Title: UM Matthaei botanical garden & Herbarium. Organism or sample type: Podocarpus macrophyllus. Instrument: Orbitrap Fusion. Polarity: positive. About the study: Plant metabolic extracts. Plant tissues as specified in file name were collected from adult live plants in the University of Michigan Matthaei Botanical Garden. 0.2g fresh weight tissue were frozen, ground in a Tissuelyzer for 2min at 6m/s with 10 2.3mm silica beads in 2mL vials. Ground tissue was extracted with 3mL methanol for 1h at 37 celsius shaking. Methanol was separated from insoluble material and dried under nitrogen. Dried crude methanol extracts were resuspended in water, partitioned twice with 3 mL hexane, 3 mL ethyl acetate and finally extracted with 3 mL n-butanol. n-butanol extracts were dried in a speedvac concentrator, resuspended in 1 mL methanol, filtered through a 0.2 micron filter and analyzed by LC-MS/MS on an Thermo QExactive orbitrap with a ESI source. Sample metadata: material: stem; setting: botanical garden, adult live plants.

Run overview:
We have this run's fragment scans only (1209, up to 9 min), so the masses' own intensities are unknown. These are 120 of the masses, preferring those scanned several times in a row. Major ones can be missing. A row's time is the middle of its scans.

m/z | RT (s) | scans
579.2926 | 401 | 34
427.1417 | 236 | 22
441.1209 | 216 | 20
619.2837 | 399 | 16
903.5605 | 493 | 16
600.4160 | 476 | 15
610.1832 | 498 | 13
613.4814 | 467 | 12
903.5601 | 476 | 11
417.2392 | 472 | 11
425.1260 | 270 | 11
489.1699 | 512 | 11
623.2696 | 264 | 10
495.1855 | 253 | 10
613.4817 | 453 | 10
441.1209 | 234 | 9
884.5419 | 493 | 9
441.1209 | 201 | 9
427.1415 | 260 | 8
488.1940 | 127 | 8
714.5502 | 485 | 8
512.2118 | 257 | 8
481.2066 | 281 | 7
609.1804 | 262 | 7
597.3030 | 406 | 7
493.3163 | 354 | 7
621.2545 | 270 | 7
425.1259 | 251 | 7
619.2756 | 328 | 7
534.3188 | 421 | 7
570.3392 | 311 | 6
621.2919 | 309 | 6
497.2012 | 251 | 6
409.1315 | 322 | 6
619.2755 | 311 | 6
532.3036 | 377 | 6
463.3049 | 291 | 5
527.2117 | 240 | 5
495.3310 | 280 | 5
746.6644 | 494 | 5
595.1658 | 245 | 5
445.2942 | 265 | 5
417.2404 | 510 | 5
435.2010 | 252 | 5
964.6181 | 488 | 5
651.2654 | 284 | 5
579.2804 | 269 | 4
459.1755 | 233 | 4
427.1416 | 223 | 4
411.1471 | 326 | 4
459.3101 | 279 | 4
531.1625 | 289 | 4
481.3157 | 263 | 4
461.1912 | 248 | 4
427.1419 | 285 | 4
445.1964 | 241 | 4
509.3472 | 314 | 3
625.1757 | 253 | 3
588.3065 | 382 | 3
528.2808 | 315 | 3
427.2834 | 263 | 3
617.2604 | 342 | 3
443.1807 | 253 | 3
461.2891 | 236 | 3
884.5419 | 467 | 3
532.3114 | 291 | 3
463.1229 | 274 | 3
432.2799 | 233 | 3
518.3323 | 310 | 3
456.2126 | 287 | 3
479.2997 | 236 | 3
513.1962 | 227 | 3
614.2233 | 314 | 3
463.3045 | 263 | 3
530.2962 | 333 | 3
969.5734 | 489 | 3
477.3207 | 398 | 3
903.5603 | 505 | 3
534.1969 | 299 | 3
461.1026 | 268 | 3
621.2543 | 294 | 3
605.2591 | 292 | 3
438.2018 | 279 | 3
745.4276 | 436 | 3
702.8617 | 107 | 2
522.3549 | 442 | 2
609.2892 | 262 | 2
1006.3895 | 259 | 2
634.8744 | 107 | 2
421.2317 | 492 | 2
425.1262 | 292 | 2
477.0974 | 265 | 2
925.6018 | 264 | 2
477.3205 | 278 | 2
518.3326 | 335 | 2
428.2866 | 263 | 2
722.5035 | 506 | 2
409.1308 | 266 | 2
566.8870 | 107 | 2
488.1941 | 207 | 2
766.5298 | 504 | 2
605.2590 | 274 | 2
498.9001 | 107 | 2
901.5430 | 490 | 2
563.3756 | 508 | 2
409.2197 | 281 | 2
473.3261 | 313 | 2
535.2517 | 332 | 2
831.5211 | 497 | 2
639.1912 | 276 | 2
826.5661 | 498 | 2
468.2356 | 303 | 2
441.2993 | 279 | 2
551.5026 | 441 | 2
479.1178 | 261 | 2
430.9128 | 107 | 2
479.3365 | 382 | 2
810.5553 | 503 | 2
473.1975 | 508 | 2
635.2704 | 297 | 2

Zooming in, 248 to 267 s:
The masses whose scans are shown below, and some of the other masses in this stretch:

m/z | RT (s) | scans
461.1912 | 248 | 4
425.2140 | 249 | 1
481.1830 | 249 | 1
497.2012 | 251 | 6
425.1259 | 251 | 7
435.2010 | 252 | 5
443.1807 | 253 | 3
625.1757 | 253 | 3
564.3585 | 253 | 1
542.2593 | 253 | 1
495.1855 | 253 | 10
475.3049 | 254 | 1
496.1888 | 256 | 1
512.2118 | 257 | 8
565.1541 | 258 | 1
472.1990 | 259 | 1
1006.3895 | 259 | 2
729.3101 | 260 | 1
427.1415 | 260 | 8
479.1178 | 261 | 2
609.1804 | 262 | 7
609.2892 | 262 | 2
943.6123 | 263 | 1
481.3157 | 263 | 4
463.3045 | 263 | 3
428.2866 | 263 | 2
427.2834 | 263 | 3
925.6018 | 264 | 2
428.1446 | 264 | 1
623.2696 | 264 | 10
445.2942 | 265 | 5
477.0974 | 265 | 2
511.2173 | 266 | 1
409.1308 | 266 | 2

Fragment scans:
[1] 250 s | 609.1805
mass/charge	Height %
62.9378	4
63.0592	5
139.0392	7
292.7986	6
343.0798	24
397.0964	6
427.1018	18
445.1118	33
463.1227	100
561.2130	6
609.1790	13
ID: [M+H]+ of C28H32O15; a weak lead is COc1cc(-c2cc(=O)c3c(O)c(C4OC(CO)C(O)C(O)C4OC4OC(C)C(O)C(O)C4O)c(O)cc3o2)ccc1O or something close to it. (p = 0.52).
Fragment ions: 609.1790 precursor; 463.1227 C22H23O11+; 445.1118 C22H21O10+; 427.1018 C22H19O9+; 139.0392 C7H7O3+

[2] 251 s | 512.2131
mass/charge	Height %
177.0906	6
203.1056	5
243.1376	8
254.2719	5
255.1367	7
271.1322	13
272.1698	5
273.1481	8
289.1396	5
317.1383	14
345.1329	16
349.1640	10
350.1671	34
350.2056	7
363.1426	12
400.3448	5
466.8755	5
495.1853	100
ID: C24H34NO11+; most likely C24H30O11 as [M+NH4]+. No structure assigned. (p = 0.93).
Fragment ions: 495.1853 C24H31O11+; 349.1640 C19H25O6+; 345.1329 C19H21O6+; 317.1383 C18H21O5+; 273.1481 C17H21O3+; 271.1322 C17H19O3+; 243.1376 C16H19O2+; 177.0906 C11H13O2+
Ranked candidates for C24H30O11 [M+NH4]+: CC(C)c1oc(=O)cc2c1C(OC1OCC(O)C(O)C1O)C1OC(=O)C3(C)C(O)C4OC4C2(C)C13: 0.31; CC(C)c1oc(=O)cc2c1C(OC1OCC(O)(CO)C1O)C1OC(=O)C3(C)C(O)C4OC4C2(C)C13 (in silico): 0.04; none of these: 0.65

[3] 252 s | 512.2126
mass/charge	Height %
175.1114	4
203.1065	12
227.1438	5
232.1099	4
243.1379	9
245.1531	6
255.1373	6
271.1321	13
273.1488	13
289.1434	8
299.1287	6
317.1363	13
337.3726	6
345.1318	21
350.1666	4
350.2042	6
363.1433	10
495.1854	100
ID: C24H34NO11+; most likely C24H30O11 as [M+NH4]+. No structure assigned. (p = 0.98).
Fragment ions: 495.1854 C24H31O11+; 363.1433 C19H23O7+; 299.1287 C18H19O4+; 289.1434 C17H21O4+; 273.1488 C17H21O3+; 271.1321 C17H19O3+; 255.1373 C17H19O2+; 245.1531 C16H21O2+; 243.1379 C16H19O2+; 227.1438 C16H19O+; 203.1065 C13H15O2+
Ranked candidates for C24H30O11 [M+NH4]+: CC(C)c1oc(=O)cc2c1C(OC1OCC(O)C(O)C1O)C1OC(=O)C3(C)C(O)C4OC4C2(C)C13: 0.32; CC(C)c1oc(=O)cc2c1C(OC1OCC(O)(CO)C1O)C1OC(=O)C3(C)C(O)C4OC4C2(C)C13 (in silico): 0.04; none of these: 0.64

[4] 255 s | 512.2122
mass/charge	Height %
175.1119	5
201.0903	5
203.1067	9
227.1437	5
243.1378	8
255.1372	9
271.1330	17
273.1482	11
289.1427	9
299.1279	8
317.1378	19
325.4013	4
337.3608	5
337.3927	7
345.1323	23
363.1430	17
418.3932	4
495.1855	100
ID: C24H34NO11+; most likely C24H30O11 as [M+NH4]+. No structure assigned. (p = 0.97).
Fragment ions: 495.1855 C24H31O11+; 363.1430 C19H23O7+; 317.1378 C18H21O5+; 299.1279 C18H19O4+; 289.1427 C17H21O4+; 273.1482 C17H21O3+; 271.1330 C17H19O3+; 255.1372 C17H19O2+; 243.1378 C16H19O2+; 227.1437 C16H19O+; 203.1067 C13H15O2+; 201.0903 C13H13O2+; 175.1119 C12H15O+
Ranked candidates for C24H30O11 [M+NH4]+: CC(C)c1oc(=O)cc2c1C(OC1OCC(O)C(O)C1O)C1OC(=O)C3(C)C(O)C4OC4C2(C)C13: 0.32; CC(C)c1oc(=O)cc2c1C(OC1OCC(O)(CO)C1O)C1OC(=O)C3(C)C(O)C4OC4C2(C)C13 (in silico): 0.04; none of these: 0.64

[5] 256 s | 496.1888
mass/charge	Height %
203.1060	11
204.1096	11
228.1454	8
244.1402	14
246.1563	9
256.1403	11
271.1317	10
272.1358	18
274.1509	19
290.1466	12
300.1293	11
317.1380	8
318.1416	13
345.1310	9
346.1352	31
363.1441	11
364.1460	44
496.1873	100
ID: Ion formula C24H31O11+; adduct and structure open. The selected precursor is its M+1 isotope peak.

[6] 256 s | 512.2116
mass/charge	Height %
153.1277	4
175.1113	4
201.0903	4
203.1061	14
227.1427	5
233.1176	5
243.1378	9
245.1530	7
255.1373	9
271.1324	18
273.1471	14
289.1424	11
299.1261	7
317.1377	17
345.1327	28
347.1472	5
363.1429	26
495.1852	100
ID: C24H34NO11+; most likely C24H30O11 as [M+NH4]+. No structure assigned. (p = 0.99).
Fragment ions: 495.1852 C24H31O11+; 363.1429 C19H23O7+; 345.1327 C19H21O6+; 317.1377 C18H21O5+; 271.1324 C17H19O3+; 255.1373 C17H19O2+; 245.1530 C16H21O2+; 243.1378 C16H19O2+; 233.1176 C14H17O3+; 227.1427 C16H19O+; 203.1061 C13H15O2+; 201.0903 C13H13O2+; 153.1277 C10H17O+
Ranked candidates for C24H30O11 [M+NH4]+: CC(C)c1oc(=O)cc2c1C(OC1OCC(O)C(O)C1O)C1OC(=O)C3(C)C(O)C4OC4C2(C)C13: 0.32; CC(C)c1oc(=O)cc2c1C(OC1OCC(O)(CO)C1O)C1OC(=O)C3(C)C(O)C4OC4C2(C)C13 (in silico): 0.04; none of these: 0.64

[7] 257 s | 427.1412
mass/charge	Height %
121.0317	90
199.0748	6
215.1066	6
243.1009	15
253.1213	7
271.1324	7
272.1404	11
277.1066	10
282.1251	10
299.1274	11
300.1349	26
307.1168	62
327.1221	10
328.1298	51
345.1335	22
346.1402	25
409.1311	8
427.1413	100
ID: C20H27O8S+; most likely C20H26O8S as [M+H]+. No structure assigned. (p = 0.85). Likely class: Naphthopyrans.
Fragment ions: 427.1413 precursor; 409.1311 C20H25O7S+; 345.1335 C19H21O6+; 328.1298 C19H20O5+•; 327.1221 C19H19O5+; 300.1349 C18H20O4+•; 299.1274 C18H19O4+; 282.1251 C18H18O3+•; 277.1066 C15H17O5+; 272.1404 C17H20O3+•; 271.1324 C17H19O3+; 243.1009 C15H15O3+; 215.1066 C14H15O2+; 199.0748 C13H11O2+; 121.0317 C4H9O2S+

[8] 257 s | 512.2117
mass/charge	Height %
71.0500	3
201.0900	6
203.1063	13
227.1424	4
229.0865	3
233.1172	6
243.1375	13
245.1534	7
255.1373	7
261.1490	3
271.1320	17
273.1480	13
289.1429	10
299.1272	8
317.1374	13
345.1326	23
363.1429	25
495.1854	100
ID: C24H34NO11+; most likely C24H30O11 as [M+NH4]+. No structure assigned. (p = 0.99).
Fragment ions: 495.1854 C24H31O11+; 345.1326 C19H21O6+; 299.1272 C18H19O4+; 289.1429 C17H21O4+; 273.1480 C17H21O3+; 255.1373 C17H19O2+; 245.1534 C16H21O2+; 243.1375 C16H19O2+; 233.1172 C14H17O3+; 203.1063 C13H15O2+
Ranked candidates for C24H30O11 [M+NH4]+: CC(C)c1oc(=O)cc2c1C(OC1OCC(O)C(O)C1O)C1OC(=O)C3(C)C(O)C4OC4C2(C)C13: 0.32; CC(C)c1oc(=O)cc2c1C(OC1OCC(O)(CO)C1O)C1OC(=O)C3(C)C(O)C4OC4C2(C)C13 (in silico): 0.04; none of these: 0.64

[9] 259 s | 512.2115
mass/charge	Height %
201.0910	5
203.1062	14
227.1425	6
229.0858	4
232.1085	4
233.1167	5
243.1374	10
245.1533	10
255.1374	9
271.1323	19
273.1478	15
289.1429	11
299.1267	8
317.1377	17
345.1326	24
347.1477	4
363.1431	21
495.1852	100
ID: C24H34NO11+; most likely C24H30O11 as [M+NH4]+. No structure assigned. (p = 0.99).
Fragment ions: 495.1852 C24H31O11+; 363.1431 C19H23O7+; 345.1326 C19H21O6+; 317.1377 C18H21O5+; 289.1429 C17H21O4+; 273.1478 C17H21O3+; 271.1323 C17H19O3+; 255.1374 C17H19O2+; 245.1533 C16H21O2+; 243.1374 C16H19O2+; 233.1167 C14H17O3+; 227.1425 C16H19O+; 203.1062 C13H15O2+; 201.0910 C13H13O2+
Ranked candidates for C24H30O11 [M+NH4]+: CC(C)c1oc(=O)cc2c1C(OC1OCC(O)C(O)C1O)C1OC(=O)C3(C)C(O)C4OC4C2(C)C13: 0.32; CC(C)c1oc(=O)cc2c1C(OC1OCC(O)(CO)C1O)C1OC(=O)C3(C)C(O)C4OC4C2(C)C13 (in silico): 0.04; none of these: 0.64

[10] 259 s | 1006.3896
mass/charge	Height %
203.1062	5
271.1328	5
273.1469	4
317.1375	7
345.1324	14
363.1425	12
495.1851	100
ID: Elutes with scan 2, and together they fit one molecule, C24H30O11, as [M+NH4]+ there and [2M+NH4]+ here. That would make the ion C48H64NO22+.
Fragment ions: 495.1851 C24H31O11+; 345.1324 C19H21O6+; 271.1328 C17H19O3+; 203.1062 C13H15O2+

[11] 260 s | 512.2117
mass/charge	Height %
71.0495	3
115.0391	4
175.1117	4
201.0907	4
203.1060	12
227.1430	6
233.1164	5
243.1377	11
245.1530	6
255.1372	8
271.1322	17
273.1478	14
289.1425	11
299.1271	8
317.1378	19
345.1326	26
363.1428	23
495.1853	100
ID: C24H34NO11+; most likely C24H30O11 as [M+NH4]+. No structure assigned. (p = 0.99).
Fragment ions: 495.1853 C24H31O11+; 345.1326 C19H21O6+; 317.1378 C18H21O5+; 299.1271 C18H19O4+; 273.1478 C17H21O3+; 271.1322 C17H19O3+; 255.1372 C17H19O2+; 245.1530 C16H21O2+; 243.1377 C16H19O2+; 233.1164 C14H17O3+; 227.1430 C16H19O+; 203.1060 C13H15O2+; 201.0907 C13H13O2+; 175.1117 C12H15O+
Ranked candidates for C24H30O11 [M+NH4]+: CC(C)c1oc(=O)cc2c1C(OC1OCC(O)C(O)C1O)C1OC(=O)C3(C)C(O)C4OC4C2(C)C13: 0.32; CC(C)c1oc(=O)cc2c1C(OC1OCC(O)(CO)C1O)C1OC(=O)C3(C)C(O)C4OC4C2(C)C13 (in silico): 0.04; none of these: 0.64

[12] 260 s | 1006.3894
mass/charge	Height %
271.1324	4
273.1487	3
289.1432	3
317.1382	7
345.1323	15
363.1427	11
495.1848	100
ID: Comes out with scan 2, and together they fit one molecule, C24H30O11, as [M+NH4]+ there and [2M+NH4]+ here. The ion is then C48H64NO22+.
Fragment ions: 495.1848 C34H25NO3+•; 317.1382 C18H21O5+

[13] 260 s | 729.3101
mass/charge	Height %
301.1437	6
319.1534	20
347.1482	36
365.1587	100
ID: Possibly a dimer of the ion at 365.1587. Formula candidates: C38H49O14+, score 0.81. The first would be C38H48O14 as [M+H]+. If C38H49O14+: assigned product ions: 365.1587 C19H25O7+, 347.1482 C19H23O6+, 319.1534 C18H23O5+, 301.1437 C18H21O4+.

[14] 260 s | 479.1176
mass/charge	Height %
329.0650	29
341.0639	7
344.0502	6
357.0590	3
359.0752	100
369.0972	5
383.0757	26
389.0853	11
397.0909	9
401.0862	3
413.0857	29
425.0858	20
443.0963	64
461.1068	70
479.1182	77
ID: Ion formula C22H23O12+; adduct and structure open. (p = 1.00). Likely class: Flavonoids.
Fragment ions: 479.1182 precursor; 461.1068 C22H21O11+; 443.0963 C22H19O10+; 425.0858 C22H17O9+; 413.0857 C21H17O9+; 397.0909 C21H17O8+; 383.0757 C20H15O8+; 369.0972 C20H17O7+; 329.0650 C17H13O7+

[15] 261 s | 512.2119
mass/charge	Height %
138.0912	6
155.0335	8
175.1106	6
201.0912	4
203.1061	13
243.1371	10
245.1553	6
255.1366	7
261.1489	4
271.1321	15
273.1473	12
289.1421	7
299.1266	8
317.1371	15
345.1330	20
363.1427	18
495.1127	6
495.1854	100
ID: C24H34NO11+; most likely C24H30O11 as [M+NH4]+. No structure assigned. (p = 0.98).
Fragment ions: 495.1854 C24H31O11+; 345.1330 C19H21O6+; 271.1321 C17H19O3+; 203.1061 C13H15O2+; 201.0912 C13H13O2+; 155.0335 C7H7O4+
Ranked candidates for C24H30O11 [M+NH4]+: CC(C)c1oc(=O)cc2c1C(OC1OCC(O)C(O)C1O)C1OC(=O)C3(C)C(O)C4OC4C2(C)C13: 0.32; CC(C)c1oc(=O)cc2c1C(OC1OCC(O)(CO)C1O)C1OC(=O)C3(C)C(O)C4OC4C2(C)C13 (in silico): 0.04; none of these: 0.64

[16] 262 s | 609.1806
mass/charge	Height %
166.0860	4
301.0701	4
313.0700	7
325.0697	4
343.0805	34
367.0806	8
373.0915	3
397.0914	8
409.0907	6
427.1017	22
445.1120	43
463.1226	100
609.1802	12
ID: [M+H]+ of C28H32O15; a weak lead is COc1cc(-c2cc(=O)c3c(O)c(C4OC(CO)C(O)C(O)C4OC4OC(C)C(O)C(O)C4O)c(O)cc3o2)ccc1O or something close to it. (p = 0.52).
Fragment ions: 609.1802 precursor; 463.1226 C22H23O11+; 445.1120 C22H21O10+; 427.1017 C22H19O9+; 397.0914 C21H17O8+; 367.0806 C20H15O7+; 343.0805 C18H15O7+; 313.0700 C17H13O6+

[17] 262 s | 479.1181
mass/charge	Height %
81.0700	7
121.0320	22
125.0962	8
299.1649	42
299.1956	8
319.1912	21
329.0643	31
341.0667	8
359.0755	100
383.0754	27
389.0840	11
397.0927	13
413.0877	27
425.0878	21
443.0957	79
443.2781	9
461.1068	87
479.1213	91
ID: Ion formula C22H23O12+; adduct and structure open. (p = 1.00). Likely class: Flavonoids.
Fragment ions: 479.1213 precursor; 461.1068 C22H21O11+; 425.0878 C22H17O9+; 413.0877 C21H17O9+; 397.0927 C21H17O8+; 383.0754 C20H15O8+; 359.0755 C18H15O8+; 341.0667 C18H13O7+; 125.0962 C8H13O+; 81.0700 C6H9+

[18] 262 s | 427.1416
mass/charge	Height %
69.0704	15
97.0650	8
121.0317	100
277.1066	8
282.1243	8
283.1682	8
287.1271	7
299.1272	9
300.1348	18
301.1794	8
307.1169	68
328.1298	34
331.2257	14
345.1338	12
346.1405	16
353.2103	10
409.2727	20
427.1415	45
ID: C20H27O8S+; most likely C20H26O8S as [M+H]+. No structure assigned. (p = 0.80). Likely class: Naphthopyrans. This scan alone may not settle the call.
Fragment ions: 427.1415 precursor; 346.1405 C19H22O6+•; 345.1338 C19H21O6+; 328.1298 C19H20O5+•; 307.1169 C16H19O6+; 301.1794 C19H25O3+; 299.1272 C18H19O4+; 287.1271 C17H19O4+; 277.1066 C15H17O5+; 121.0317 C4H9O2S+; 97.0650 C6H9O+; 69.0704 C5H9+

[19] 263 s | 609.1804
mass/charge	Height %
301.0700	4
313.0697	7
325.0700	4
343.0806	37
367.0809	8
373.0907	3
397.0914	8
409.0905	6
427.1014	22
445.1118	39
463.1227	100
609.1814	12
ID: [M+H]+ of C28H32O15; a weak lead is COc1cc(-c2cc(=O)c3c(O)c(C4OC(CO)C(O)C(O)C4OC4OC(C)C(O)C(O)C4O)c(O)cc3o2)ccc1O or something close to it. (p = 0.52).
Fragment ions: 609.1814 precursor; 463.1227 C22H23O11+; 445.1118 C22H21O10+; 427.1014 C22H19O9+; 397.0914 C21H17O8+; 367.0809 C20H15O7+; 343.0806 C18H15O7+; 325.0700 C18H13O6+

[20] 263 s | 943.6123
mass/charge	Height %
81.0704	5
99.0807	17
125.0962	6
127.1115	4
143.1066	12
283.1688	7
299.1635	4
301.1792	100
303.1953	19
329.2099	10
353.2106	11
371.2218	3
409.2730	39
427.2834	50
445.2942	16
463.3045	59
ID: Best ion formula, uncertain: C54H87O13+. This ion alone may not settle the call. (p = 0.86).
Fragment ions: 463.3045 C27H43O6+; 445.2942 C27H41O5+; 427.2834 C27H39O4+; 409.2730 C27H37O3+; 353.2106 C23H29O3+; 303.1953 C19H27O3+; 301.1792 C19H25O3+; 299.1635 C19H23O3+; 283.1688 C19H23O2+; 143.1066 C8H15O2+; 127.1115 C8H15O+; 125.0962 C8H13O+; 99.0807 C6H11O+; 81.0704 C6H9+

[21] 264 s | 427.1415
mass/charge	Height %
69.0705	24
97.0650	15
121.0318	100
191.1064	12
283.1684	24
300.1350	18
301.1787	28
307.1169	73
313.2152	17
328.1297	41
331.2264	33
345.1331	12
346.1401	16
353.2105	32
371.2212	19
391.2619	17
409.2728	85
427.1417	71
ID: Best ion formula, uncertain: C20H27O8S+. This scan alone may not settle the call.

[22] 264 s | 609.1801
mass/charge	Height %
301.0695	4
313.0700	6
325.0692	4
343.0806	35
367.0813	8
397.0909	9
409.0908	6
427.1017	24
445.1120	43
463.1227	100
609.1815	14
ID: [M+H]+ of C28H32O15; a weak lead is COc1cc(-c2cc(=O)c3c(O)c(C4OC(CO)C(O)C(O)C4OC4OC(C)C(O)C(O)C4O)c(O)cc3o2)ccc1O or something close to it. (p = 0.52).
Fragment ions: 609.1815 precursor; 463.1227 C22H23O11+; 445.1120 C22H21O10+; 427.1017 C22H19O9+; 397.0909 C21H17O8+; 367.0813 C20H15O7+; 343.0806 C18H15O7+; 313.0700 C17H13O6+

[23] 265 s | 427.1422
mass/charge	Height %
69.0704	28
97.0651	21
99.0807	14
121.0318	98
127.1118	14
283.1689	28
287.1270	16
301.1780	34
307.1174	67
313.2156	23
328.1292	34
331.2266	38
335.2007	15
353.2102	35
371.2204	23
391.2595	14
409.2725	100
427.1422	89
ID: Best ion formula, uncertain: C20H27O8S+. This scan alone may not settle the call.

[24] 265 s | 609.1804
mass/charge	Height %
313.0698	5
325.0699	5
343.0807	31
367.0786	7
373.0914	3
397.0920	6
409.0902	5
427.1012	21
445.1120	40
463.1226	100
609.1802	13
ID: [M+H]+ of C28H32O15; a weak lead is COc1cc(-c2cc(=O)c3c(O)c(C4OC(CO)C(O)C(O)C4OC4OC(C)C(O)C(O)C4O)c(O)cc3o2)ccc1O or something close to it. (p = 0.52).
Fragment ions: 609.1802 precursor; 463.1226 C22H23O11+; 445.1120 C22H21O10+; 397.0920 C21H17O8+; 343.0807 C18H15O7+; 325.0699 C18H13O6+

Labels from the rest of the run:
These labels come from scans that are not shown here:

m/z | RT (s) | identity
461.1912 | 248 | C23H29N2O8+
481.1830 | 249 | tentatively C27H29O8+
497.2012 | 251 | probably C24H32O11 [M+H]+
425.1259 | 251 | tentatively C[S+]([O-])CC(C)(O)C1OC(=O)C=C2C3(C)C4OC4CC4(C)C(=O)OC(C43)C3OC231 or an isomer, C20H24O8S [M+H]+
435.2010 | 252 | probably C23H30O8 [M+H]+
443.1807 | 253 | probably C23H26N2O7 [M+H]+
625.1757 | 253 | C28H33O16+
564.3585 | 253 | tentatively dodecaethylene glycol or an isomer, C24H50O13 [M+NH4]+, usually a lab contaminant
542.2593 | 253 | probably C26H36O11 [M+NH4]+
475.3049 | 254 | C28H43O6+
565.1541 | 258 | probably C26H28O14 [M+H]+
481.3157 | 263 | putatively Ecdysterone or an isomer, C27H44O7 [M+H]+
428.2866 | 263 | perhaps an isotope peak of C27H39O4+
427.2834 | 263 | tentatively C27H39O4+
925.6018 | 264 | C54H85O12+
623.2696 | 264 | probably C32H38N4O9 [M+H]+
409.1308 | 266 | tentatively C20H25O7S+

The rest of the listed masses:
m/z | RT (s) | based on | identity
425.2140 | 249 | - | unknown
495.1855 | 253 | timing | probably [M+H]+ of the molecule that gives 512.2118 (C24H30O11)
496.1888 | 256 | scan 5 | perhaps an isotope peak of C24H31O11+
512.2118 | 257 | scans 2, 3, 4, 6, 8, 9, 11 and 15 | probably C24H30O11 [M+NH4]+
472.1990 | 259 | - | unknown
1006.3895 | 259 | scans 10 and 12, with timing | probably [2M+NH4]+ of the molecule that gives 512.2118 (C24H30O11)
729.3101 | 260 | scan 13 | unknown
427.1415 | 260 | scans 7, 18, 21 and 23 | probably C20H26O8S [M+H]+
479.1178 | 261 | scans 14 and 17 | C22H23O12+
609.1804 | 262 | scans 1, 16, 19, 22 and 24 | tentatively COc1cc(-c2cc(=O)c3c(O)c(C4OC(CO)C(O)C(O)C4OC4OC(C)C(O)C(O)C4O)c(O)cc3o2)ccc1O or an isomer, C28H32O15 [M+H]+
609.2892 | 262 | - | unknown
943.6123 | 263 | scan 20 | tentatively C54H87O13+
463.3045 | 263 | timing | probably [M+H-H2O]+ of the molecule that gives 481.3157 (putatively Ecdysterone or an isomer)
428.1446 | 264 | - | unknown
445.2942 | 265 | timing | probably [M+H-2H2O]+ of the molecule that gives 481.3157 (putatively Ecdysterone or an isomer)
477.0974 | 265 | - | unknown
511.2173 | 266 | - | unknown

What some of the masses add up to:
- At 257 s, 3 masses probably come from one molecule, C24H30O11: 512.2118 [M+NH4]+, 495.1855 [M+H]+ and 1006.3895 [2M+NH4]+.
- At 263 s, 3 masses probably come from one molecule, putatively Ecdysterone or an isomer (C27H44O7): 481.3157 [M+H]+, 463.3045 [M+H-H2O]+ and 445.2942 [M+H-2H2O]+.